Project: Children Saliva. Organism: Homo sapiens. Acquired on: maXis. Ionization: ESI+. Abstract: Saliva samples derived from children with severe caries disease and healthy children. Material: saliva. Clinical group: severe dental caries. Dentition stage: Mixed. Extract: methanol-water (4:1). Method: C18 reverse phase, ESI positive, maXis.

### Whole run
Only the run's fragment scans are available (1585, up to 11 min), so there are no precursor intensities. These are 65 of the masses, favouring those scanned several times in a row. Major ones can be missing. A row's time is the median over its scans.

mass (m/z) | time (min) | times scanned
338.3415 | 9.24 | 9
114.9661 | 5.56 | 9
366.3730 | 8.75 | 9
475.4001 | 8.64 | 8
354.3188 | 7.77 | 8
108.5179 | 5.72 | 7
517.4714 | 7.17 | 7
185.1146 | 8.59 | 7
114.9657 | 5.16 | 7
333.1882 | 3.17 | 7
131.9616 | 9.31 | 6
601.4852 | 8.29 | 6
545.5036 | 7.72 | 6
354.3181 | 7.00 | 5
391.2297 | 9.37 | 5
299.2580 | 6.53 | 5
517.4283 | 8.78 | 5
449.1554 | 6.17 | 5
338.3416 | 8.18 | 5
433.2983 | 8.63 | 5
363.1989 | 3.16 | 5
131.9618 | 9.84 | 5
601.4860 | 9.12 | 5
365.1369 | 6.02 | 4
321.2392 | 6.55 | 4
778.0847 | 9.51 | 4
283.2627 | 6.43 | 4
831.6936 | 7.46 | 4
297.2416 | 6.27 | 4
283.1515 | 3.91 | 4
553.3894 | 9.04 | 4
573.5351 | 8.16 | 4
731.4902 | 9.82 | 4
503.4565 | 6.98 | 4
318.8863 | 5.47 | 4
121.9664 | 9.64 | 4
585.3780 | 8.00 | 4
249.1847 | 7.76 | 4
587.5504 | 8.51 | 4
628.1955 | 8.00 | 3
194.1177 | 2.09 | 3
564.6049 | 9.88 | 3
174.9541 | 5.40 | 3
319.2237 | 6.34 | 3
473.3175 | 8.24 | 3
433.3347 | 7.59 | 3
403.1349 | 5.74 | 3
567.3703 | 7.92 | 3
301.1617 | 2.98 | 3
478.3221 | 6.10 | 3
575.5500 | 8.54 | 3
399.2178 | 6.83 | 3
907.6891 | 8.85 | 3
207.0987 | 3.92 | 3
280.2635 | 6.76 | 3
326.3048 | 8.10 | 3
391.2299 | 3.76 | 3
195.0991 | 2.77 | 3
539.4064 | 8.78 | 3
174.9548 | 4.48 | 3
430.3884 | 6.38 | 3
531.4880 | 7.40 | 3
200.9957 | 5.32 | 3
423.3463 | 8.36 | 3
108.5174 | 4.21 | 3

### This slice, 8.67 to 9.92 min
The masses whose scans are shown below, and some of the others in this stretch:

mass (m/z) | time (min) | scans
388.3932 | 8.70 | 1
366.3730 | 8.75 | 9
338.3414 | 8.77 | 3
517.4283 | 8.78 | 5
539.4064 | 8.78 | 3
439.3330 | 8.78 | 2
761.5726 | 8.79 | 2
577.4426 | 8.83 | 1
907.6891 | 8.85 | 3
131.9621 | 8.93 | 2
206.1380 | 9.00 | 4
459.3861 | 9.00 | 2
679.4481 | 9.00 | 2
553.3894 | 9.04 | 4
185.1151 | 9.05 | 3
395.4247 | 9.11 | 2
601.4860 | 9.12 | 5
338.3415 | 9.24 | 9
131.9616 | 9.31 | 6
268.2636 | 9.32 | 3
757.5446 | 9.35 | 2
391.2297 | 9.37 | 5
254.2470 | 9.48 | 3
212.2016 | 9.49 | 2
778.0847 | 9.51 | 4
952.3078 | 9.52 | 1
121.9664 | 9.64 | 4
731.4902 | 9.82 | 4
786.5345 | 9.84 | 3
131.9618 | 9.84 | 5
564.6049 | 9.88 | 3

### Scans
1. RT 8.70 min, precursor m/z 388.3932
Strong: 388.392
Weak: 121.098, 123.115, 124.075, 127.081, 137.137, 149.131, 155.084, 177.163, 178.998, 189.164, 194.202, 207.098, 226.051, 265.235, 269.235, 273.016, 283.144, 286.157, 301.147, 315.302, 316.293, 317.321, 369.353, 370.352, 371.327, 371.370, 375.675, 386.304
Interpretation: Fragment formulas: 189.164 C14H21+, 177.163 C13H21+. Tentative composition C27H50N+.

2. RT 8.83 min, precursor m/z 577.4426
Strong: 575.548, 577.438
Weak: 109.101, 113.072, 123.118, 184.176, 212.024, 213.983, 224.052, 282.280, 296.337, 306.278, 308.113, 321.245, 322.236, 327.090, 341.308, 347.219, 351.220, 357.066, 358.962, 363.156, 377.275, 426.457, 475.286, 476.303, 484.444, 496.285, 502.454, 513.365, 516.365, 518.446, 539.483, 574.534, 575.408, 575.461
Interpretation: No confident match or formula.

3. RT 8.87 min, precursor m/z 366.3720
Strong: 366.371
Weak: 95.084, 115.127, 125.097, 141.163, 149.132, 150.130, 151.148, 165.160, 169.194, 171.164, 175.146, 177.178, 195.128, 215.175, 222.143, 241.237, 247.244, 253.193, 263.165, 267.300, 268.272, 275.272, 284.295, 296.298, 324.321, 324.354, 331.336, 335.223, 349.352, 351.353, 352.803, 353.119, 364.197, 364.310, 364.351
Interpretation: Tentative composition C24H48NO+. This scan alone may not settle the call.

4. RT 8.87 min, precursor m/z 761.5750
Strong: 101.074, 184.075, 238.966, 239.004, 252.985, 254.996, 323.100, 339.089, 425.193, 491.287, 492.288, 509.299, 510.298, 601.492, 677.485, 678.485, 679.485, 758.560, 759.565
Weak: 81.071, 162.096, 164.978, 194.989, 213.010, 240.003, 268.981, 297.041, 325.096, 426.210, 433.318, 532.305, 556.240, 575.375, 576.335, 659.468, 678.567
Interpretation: No confident match or formula.

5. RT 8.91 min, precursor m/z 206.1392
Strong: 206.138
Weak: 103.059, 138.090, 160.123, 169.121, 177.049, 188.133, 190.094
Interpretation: Tentative composition C9H20NO4+.

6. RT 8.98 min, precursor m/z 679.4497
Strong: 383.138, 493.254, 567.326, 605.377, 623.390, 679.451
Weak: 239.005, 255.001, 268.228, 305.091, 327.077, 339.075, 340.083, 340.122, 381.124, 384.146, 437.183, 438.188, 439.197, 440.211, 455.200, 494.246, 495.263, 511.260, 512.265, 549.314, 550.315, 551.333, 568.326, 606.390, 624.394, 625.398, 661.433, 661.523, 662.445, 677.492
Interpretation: Tentative composition C42H64O5P+. This scan alone may not settle the call.

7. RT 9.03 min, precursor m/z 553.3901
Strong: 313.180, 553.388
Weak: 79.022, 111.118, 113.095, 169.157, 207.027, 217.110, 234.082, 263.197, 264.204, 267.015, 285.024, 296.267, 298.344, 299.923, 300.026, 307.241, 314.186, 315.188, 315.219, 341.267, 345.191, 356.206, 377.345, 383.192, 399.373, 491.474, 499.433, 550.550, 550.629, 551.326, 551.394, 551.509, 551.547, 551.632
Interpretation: [M+Na]+ of C33H54O5; a weak lead is vitamin e succinate, Cc1c(C)c2c(c(C)c1OC(=O)CCC(=O)O)CCC(C)(CCCC(C)CCCC(C)CCCC(C)C)O2 or something close to it. This scan alone may not settle the call.

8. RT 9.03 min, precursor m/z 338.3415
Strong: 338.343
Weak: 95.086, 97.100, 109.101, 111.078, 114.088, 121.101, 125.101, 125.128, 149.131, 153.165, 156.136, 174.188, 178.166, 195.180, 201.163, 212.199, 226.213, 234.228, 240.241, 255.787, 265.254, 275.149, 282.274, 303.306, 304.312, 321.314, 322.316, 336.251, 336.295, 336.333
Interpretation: Assigned ions: 321.314 C22H41O+, 303.306 C22H39+, 95.086 C7H11+. Composition C22H44NO+; not identified further.

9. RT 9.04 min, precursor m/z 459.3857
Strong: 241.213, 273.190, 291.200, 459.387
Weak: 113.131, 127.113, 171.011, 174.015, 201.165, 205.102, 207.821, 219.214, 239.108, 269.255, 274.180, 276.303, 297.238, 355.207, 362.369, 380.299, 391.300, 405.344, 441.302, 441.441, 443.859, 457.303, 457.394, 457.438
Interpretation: Tentative composition C27H55O3S+. This scan alone may not settle the call.

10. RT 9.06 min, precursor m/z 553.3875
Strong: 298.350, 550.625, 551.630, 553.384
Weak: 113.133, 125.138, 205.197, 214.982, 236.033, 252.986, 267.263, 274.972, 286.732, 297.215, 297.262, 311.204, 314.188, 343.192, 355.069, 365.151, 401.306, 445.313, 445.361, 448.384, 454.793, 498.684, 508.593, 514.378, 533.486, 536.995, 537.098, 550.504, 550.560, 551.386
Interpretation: Tentative composition C33H54NaO5+. This scan alone may not settle the call. Some main peaks are unassigned, so the spectrum may be mixed.

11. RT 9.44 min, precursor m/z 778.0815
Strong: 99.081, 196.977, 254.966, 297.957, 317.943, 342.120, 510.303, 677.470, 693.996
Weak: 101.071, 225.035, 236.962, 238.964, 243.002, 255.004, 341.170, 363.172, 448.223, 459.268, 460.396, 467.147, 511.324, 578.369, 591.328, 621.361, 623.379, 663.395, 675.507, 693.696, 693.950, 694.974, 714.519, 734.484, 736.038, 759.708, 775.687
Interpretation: No confident match or formula.

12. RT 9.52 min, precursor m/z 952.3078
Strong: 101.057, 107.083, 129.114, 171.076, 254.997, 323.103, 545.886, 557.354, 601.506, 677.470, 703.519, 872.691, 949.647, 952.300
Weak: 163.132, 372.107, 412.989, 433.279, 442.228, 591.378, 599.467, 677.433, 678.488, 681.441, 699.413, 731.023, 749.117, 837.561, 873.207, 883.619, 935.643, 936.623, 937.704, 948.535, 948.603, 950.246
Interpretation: Unassigned.

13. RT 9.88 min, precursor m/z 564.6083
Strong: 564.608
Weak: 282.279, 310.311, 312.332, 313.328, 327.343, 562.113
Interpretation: Fragments: 310.311 C20H40NO+, 282.279 C18H36NO+. Tentative composition C38H78NO+.

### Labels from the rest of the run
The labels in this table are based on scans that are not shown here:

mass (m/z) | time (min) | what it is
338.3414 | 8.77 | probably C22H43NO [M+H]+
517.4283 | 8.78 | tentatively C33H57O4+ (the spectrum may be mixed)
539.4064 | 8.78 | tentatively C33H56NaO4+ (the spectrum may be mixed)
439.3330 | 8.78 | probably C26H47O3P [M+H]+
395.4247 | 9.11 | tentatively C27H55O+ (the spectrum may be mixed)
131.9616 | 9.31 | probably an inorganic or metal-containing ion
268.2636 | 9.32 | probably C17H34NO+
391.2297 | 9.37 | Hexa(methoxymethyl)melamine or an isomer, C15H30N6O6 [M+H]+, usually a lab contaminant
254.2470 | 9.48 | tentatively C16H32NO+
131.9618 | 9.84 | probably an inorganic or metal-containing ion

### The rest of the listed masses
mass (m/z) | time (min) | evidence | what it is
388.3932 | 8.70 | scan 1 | tentatively C27H50N+
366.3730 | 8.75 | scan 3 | tentatively C24H48NO+
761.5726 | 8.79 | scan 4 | unassigned
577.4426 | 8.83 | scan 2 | unassigned
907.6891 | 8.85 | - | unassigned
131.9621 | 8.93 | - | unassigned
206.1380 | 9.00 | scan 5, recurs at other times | tentatively C9H20NO4+ (perhaps background, or a peak's tail)
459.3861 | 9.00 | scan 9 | tentatively C27H55O3S+
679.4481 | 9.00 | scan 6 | tentatively C42H64O5P+
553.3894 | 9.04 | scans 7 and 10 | tentatively vitamin e succinate or an isomer, C33H54O5 [M+Na]+
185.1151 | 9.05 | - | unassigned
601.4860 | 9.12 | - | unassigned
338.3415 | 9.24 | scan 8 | probably C22H44NO+
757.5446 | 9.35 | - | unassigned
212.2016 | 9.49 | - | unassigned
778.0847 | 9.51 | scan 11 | unassigned
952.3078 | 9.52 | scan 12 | unassigned
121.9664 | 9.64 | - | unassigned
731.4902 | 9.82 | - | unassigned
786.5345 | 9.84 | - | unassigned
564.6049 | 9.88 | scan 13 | tentatively C38H78NO+